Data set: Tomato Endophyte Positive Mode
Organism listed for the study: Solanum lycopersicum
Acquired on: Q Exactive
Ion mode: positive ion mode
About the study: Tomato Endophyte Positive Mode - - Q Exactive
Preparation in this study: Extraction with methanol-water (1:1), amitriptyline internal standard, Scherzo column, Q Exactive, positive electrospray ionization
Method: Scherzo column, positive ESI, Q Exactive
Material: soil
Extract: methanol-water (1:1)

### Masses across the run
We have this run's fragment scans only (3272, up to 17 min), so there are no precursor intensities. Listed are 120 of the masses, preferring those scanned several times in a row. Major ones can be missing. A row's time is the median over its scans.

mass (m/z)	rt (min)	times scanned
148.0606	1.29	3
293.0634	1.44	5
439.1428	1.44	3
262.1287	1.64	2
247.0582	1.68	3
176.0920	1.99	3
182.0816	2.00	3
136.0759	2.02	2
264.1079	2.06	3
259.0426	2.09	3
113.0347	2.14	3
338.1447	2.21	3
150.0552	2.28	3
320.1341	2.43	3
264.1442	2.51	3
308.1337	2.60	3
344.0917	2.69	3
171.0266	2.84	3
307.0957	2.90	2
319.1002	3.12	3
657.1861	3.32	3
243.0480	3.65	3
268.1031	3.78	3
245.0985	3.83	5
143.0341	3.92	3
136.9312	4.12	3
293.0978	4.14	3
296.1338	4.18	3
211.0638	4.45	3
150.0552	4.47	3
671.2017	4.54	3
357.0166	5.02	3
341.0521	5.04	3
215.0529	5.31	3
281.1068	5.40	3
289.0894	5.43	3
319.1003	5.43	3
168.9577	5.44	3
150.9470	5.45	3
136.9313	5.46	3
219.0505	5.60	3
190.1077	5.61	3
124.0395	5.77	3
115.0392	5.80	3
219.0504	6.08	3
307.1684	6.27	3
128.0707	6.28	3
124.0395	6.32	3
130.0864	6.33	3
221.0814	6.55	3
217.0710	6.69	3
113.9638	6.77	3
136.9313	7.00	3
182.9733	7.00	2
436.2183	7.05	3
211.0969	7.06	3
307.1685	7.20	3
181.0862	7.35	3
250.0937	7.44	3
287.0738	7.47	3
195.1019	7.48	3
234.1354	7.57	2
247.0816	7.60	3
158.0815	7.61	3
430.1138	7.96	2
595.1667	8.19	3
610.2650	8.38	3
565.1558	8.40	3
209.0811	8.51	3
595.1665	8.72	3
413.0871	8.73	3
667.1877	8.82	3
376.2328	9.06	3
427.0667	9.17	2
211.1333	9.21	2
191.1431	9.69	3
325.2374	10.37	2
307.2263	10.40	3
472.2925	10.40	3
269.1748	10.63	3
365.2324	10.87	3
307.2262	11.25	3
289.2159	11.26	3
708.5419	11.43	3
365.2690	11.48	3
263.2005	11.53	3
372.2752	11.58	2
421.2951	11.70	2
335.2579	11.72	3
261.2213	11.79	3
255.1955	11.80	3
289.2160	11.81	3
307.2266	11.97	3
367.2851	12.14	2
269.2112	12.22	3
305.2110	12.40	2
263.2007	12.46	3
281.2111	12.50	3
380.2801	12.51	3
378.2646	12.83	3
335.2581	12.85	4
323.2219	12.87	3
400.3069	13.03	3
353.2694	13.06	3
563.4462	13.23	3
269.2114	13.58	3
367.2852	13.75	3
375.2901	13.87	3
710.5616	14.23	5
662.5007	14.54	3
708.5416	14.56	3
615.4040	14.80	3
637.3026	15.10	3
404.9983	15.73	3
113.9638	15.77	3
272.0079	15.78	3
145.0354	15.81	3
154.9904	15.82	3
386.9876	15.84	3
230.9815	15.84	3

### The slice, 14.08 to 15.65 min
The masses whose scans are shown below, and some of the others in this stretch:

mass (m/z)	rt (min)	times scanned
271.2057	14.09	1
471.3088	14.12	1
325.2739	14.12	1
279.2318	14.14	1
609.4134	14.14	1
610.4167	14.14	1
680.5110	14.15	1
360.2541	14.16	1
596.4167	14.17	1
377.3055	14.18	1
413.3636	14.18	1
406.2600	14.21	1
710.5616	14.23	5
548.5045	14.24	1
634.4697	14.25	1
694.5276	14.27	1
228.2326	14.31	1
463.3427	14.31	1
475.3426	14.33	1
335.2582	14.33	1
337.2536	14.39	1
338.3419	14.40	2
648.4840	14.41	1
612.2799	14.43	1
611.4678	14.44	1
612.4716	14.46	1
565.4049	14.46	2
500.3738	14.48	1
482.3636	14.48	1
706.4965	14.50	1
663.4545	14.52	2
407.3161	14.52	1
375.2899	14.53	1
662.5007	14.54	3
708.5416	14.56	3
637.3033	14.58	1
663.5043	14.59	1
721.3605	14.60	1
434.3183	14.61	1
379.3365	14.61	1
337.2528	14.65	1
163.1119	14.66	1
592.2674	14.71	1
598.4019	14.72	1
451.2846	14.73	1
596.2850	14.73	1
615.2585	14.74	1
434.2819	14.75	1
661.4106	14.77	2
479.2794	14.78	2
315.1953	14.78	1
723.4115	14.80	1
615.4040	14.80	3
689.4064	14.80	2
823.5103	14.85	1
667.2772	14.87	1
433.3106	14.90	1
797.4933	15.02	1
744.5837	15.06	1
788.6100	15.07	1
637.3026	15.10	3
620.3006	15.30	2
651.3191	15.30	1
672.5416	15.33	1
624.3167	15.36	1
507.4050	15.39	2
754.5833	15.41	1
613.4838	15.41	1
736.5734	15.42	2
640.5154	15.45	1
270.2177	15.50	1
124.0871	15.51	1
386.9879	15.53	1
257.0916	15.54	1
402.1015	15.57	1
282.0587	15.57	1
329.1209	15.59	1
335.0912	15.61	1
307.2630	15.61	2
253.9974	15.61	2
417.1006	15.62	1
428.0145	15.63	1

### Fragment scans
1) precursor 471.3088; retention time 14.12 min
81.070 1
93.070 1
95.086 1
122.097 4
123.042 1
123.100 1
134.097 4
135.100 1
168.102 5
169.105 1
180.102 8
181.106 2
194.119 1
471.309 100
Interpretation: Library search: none. No formula scored well. Low-mass fragments fit 134.097 C9H12N+, 122.097 C8H12N+, 95.086 C7H11+, 93.070 C7H9+, 81.070 C6H9+.

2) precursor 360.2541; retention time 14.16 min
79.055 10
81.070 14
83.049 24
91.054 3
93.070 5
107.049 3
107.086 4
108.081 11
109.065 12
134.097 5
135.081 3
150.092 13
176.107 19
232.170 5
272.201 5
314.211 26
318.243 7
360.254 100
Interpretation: Best ion formula, uncertain: C22H34NO3+.

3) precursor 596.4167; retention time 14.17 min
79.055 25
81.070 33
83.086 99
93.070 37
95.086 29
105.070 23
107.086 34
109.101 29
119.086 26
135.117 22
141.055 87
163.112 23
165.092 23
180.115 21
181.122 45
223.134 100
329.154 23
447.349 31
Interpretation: Likely formula C33H54O8 ([M+NH4]+, ion C33H58NO8+).

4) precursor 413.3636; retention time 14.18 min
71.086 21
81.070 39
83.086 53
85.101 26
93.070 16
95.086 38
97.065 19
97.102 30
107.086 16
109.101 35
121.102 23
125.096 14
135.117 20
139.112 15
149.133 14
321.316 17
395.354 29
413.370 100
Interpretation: Level 3: related to MG 18:1, with +C4H8 (+56.0626 Da). Likely C25H48O4, observed as [M+H]+. Most simply C4H8 more (longer chain), position undetermined. The link is tentative.

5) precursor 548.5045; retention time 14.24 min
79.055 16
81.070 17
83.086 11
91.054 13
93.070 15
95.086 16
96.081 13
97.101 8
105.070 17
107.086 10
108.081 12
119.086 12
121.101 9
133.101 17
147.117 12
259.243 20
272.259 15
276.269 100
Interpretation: Peaks explained: 276.269 C19H34N+, 259.243 C19H31+, 105.070 C8H9+. The ion is C35H66NO3+.

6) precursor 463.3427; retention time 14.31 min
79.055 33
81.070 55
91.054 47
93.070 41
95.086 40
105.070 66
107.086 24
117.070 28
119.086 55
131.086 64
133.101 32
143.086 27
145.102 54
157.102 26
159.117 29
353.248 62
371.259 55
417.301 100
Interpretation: Fragment formulas: 417.301 C26H41O4+, 145.102 C11H13+, 131.086 C10H11+, 119.086 C9H11+, 105.070 C8H9+, 81.070 C6H9+. Best ion formula, uncertain: C28H47O5+.

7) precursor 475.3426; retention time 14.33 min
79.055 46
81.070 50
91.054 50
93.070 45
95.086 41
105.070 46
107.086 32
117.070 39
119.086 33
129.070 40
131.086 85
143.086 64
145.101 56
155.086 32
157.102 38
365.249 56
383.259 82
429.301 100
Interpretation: Peaks explained: 429.301 C27H41O4+, 143.086 C11H11+, 131.086 C10H11+. Best ion formula, uncertain: C29H47O5+.

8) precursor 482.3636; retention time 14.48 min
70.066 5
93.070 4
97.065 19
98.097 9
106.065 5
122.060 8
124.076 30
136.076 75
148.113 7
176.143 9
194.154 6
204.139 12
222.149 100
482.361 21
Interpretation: Best ion formula, uncertain: C31H48NO3+. This ion alone may not settle the call.

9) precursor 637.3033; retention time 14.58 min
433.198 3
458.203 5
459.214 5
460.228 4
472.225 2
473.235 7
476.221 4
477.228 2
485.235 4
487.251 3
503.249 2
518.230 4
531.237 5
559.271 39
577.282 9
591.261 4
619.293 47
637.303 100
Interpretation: Best ion formula, uncertain: C37H41N4O6+. Likely class: Tetrapyrroles and derivatives. A better scan would help confirm this.

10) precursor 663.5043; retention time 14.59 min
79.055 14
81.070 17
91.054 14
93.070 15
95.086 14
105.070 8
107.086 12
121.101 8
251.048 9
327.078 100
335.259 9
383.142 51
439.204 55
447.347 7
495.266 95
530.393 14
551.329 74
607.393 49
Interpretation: Best ion formula, uncertain: C39H68NO7+. What was isolated is the M+1 isotope of that ion.

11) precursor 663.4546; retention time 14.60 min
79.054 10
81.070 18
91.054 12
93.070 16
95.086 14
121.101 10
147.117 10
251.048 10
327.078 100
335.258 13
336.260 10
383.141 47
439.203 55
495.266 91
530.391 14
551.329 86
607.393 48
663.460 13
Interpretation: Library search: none. Tentative formulas, best first: C42H64O4P+, score 0.44. Mass differences fit C4H8 to 607.393. Low-mass fragments fit 95.086 C7H11+, 93.070 C7H9+, 91.054 C7H7+, 81.070 C6H9+, 79.054 C6H7+.

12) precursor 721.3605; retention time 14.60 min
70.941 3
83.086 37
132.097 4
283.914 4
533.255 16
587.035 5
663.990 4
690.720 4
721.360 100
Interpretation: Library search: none. Tentative formulas, best first: C36H58NaO11S+, score 0.10. Low-mass fragments fit 83.086 C6H11+.

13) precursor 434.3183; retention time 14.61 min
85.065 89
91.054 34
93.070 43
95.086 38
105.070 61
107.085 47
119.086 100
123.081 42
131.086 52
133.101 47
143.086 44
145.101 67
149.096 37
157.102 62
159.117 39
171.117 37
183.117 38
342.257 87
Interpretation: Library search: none. Tentative formulas, best first: C26H45NO2P+, score 0.14. Low-mass fragments fit 157.102 C12H13+, 145.101 C11H13+, 119.086 C9H11+, 105.070 C8H9+, 85.065 C5H9O+.

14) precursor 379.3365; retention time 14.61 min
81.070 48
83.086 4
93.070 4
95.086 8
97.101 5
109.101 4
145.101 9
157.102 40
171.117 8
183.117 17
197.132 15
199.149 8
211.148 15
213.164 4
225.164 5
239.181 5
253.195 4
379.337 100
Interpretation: The ion is C28H43+. Likely class: Steroids and steroid derivatives.

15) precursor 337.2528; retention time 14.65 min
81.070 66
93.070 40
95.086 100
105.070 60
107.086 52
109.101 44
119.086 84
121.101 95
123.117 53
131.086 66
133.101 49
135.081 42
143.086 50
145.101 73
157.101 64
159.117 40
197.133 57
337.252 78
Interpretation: Best ion formula, uncertain: C24H33O+.

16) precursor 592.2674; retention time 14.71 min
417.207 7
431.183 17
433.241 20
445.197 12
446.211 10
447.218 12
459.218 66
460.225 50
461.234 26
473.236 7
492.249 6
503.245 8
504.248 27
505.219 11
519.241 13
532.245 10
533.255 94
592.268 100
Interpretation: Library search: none. No formula scored well. Mass differences fit C5H8O4 to 460.225, C6H10O4 to 446.211.

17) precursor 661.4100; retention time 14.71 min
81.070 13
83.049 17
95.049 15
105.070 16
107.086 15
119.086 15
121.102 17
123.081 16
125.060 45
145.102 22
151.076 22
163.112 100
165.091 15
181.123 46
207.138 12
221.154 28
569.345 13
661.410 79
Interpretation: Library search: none. Tentative formulas, best first: C41H57O7+, score 0.74. If right, neutral C41H56O7, [M+H]+. Low-mass fragments fit 163.112 C11H15O+, 145.102 C11H13+, 125.060 C7H9O2+, 105.070 C8H9+, 83.049 C5H7O+.

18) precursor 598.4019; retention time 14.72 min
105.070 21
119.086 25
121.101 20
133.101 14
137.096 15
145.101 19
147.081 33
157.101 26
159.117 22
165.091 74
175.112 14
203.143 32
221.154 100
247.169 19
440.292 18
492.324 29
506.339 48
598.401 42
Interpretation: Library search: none. Tentative formulas, best first: C36H57NO4P+, score 0.16. Low-mass fragments fit 159.117 C12H15+, 157.101 C12H13+, 145.101 C11H13+, 119.086 C9H11+, 105.070 C8H9+.

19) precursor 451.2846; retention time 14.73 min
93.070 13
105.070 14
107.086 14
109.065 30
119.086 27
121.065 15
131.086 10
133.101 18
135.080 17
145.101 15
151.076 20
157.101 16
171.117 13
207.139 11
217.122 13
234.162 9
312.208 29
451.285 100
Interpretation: Fragments: 151.076 C9H11O2+, 119.086 C9H11+, 109.065 C7H9O+. Best ion formula, uncertain: C29H39O4+.

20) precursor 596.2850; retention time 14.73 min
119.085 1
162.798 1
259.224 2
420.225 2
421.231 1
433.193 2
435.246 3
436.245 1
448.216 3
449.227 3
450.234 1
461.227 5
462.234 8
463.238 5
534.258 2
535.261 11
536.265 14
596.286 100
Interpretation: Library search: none. No formula scored well. Mass differences fit C2H4O2 to 536.265. Low-mass fragments fit 119.085 C9H11+.

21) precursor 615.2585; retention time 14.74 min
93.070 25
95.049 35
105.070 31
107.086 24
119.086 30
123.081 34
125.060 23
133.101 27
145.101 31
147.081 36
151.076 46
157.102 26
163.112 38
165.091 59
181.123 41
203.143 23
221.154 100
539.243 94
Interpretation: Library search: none. Tentative formulas, best first: C36H39O9+, score 0.48. Low-mass fragments fit 163.112 C11H15O+, 145.101 C11H13+, 123.081 C8H11O+, 105.070 C8H9+, 95.049 C6H7O+.

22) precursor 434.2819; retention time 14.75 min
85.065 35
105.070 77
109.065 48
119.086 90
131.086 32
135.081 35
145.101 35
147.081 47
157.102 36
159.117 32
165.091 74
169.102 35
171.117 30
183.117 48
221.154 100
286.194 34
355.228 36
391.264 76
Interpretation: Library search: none. Tentative formulas, best first: C25H41NO3P+, score 0.19. Low-mass fragments fit 169.102 C13H13+, 157.102 C12H13+, 119.086 C9H11+, 109.065 C7H9O+, 105.070 C8H9+.

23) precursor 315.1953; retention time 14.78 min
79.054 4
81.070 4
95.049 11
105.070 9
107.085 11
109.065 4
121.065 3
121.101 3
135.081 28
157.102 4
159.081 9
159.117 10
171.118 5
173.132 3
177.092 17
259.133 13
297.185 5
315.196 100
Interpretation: The ion is C20H27O3+.

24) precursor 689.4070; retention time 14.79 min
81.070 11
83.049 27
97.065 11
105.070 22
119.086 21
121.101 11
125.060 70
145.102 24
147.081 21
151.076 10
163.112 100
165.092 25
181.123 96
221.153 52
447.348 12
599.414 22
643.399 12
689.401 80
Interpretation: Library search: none. Tentative formulas, best first: C42H57O8+, score 0.46. Low-mass fragments fit 165.092 C10H13O2+, 163.112 C11H15O+, 145.102 C11H13+, 125.060 C7H9O2+, 83.049 C5H7O+.

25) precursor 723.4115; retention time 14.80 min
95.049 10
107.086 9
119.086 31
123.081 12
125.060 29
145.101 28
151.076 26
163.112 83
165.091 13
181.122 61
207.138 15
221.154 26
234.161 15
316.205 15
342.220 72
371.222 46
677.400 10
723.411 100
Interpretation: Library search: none. No formula scored well. Low-mass fragments fit 163.112 C11H15O+, 151.076 C9H11O2+, 145.101 C11H13+, 125.060 C7H9O2+, 119.086 C9H11+.

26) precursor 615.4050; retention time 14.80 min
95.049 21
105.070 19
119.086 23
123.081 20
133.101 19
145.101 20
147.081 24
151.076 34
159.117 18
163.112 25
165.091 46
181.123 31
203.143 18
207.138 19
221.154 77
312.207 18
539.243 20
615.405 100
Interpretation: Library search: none. Tentative formulas, best first: C40H55O5+, score 0.63. If right, neutral C40H54O5, [M+H]+. Low-mass fragments fit 163.112 C11H15O+, 145.101 C11H13+, 123.081 C8H11O+, 119.086 C9H11+, 95.049 C6H7O+.

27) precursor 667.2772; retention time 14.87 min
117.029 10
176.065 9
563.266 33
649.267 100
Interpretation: Best ion formula, uncertain: C37H39N4O8+.
Ranked candidates for C37H38N4O8 [M+H]+:
0.07 C=Cc1c(CO)c2cc3nc(c4c5[nH]c(cc6nc(cc1[nH]2)C(C=O)=C6CC)c(C)c5C(=O)C4(OC)C(=O)OC)C(CCC(=O)OC)C3C (in silico)
0.04 CCC(=O)N1c2c(cc(C34CCNC5(CCC(=O)N5c5c(O)cccc53)C4=O)c(OC)c2O)C23CCN4CC=CC5(CCC12)CC(=O)OC453
0.89 something else

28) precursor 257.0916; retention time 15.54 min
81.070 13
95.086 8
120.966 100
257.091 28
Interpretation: Fragment formulas: 95.086 C7H11+, 81.070 C6H9+. Best ion formula, uncertain: C10H19NaO4P+. Much of the strong signal is not assigned to this ion.

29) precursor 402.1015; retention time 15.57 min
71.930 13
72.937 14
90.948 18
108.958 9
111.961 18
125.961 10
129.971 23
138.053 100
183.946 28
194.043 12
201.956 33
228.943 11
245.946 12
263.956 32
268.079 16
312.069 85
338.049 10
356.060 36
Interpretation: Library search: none. Tentative formulas, best first: C20H20NO6S+, score 0.23. Mass differences fit C2H6O to 356.060.

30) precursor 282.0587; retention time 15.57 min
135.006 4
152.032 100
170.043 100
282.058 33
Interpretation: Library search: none. Tentative formulas, best first: C10H13NNaO7+, score 0.83; C7H17KNO8+, score 0.08. If right, neutral C10H13NO7, [M+Na]+. Under C10H13NNaO7+: peaks explained: 170.043 C5H9NNaO4+, 152.032 C5H7NNaO3+, 135.006 C5H4NaO3+.

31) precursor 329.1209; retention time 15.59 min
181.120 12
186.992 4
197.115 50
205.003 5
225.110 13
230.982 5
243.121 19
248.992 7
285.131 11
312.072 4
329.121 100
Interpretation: Fragments: 243.121 C10H20NaO5+, 225.110 C10H18NaO4+, 197.115 C9H18NaO3+, 181.120 C9H18NaO2+. Likely formula C13H22O8 ([M+Na]+, ion C13H22NaO8+).

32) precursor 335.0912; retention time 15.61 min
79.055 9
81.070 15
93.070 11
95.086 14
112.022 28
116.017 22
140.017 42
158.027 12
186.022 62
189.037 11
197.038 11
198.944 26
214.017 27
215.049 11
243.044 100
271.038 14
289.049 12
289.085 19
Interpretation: Assigned product ions: 243.044 C9H11N2O4S+, 214.017 C8H8NO4S+, 186.022 C7H8NO3S+, 140.017 C6H6NOS+, 116.017 C4H6NOS+, 112.022 C5H6NS+. Best ion formula, uncertain: C12H19N2O7S+.

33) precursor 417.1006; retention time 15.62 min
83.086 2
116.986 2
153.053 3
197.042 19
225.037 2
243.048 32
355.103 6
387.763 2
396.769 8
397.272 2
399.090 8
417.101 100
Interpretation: Formula C14H15ClF2N8O3 ([M+H]+), rings plus double bonds: 10. No structure assigned.

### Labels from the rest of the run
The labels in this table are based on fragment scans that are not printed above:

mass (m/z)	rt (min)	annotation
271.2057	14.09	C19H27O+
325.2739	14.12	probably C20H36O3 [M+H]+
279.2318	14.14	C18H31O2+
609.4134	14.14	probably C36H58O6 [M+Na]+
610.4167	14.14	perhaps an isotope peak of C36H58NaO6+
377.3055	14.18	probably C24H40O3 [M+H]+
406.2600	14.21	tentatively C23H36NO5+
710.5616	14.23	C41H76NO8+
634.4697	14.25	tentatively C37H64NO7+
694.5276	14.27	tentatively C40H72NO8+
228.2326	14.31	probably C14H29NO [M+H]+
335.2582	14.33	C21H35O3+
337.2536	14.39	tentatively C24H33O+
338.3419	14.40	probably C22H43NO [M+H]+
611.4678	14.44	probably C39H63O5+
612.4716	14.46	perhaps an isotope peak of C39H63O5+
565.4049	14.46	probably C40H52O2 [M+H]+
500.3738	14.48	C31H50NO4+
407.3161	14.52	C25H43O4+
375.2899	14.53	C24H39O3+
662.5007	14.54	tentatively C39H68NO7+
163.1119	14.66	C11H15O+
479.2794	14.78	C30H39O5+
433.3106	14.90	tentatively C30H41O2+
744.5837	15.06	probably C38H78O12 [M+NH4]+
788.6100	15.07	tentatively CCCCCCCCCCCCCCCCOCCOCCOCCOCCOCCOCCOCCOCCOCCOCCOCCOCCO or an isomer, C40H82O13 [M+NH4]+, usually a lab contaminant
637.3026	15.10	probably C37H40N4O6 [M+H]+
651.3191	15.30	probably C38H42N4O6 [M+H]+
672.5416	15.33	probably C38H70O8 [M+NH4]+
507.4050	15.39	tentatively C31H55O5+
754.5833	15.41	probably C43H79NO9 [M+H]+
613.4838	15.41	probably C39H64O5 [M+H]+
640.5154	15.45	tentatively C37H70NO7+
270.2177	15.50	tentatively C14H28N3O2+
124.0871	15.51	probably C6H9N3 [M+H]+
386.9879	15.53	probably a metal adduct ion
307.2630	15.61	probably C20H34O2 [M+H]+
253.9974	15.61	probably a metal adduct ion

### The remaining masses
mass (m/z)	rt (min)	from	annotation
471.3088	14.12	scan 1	no label
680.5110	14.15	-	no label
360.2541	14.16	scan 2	tentatively C22H34NO3+
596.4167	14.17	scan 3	probably C33H54O8 [M+NH4]+
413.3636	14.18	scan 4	probably C25H48O4 [M+H]+
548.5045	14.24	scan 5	C35H66NO3+
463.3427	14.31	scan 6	tentatively C28H47O5+
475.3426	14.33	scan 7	tentatively C29H47O5+
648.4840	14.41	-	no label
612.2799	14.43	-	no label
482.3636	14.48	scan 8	tentatively C31H48NO3+
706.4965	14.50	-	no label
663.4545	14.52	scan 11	no label
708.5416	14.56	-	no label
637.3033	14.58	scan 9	tentatively C37H41N4O6+
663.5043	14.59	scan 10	perhaps an isotope peak of C39H68NO7+
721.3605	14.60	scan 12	no label
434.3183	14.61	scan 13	no label
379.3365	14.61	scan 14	C28H43+
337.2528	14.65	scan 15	tentatively C24H33O+
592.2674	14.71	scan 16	no label
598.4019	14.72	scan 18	no label
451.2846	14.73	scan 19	tentatively C29H39O4+
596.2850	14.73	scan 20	no label
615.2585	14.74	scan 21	no label
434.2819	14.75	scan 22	no label
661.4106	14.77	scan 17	no label
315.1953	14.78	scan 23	C20H27O3+
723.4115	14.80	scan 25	no label
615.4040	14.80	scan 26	no label
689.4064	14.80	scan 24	no label
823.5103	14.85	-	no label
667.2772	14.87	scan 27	tentatively C37H39N4O8+
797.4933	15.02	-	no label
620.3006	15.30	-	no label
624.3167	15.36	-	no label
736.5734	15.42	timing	probably [M+H-H2O]+ of the molecule that gives 754.5833 (C43H79NO9)
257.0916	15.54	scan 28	tentatively C10H19NaO4P+ (the spectrum may be mixed)
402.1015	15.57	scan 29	no label
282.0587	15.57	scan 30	no label
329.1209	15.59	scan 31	probably C13H22O8 [M+Na]+
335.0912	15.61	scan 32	tentatively C12H19N2O7S+
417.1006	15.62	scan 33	probably C14H15ClF2N8O3 [M+H]+
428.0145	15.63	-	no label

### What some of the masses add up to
- At 15.41 min, 2 masses probably come from one molecule, C43H79NO9: 754.5833 [M+H]+ and 736.5734 [M+H-H2O]+.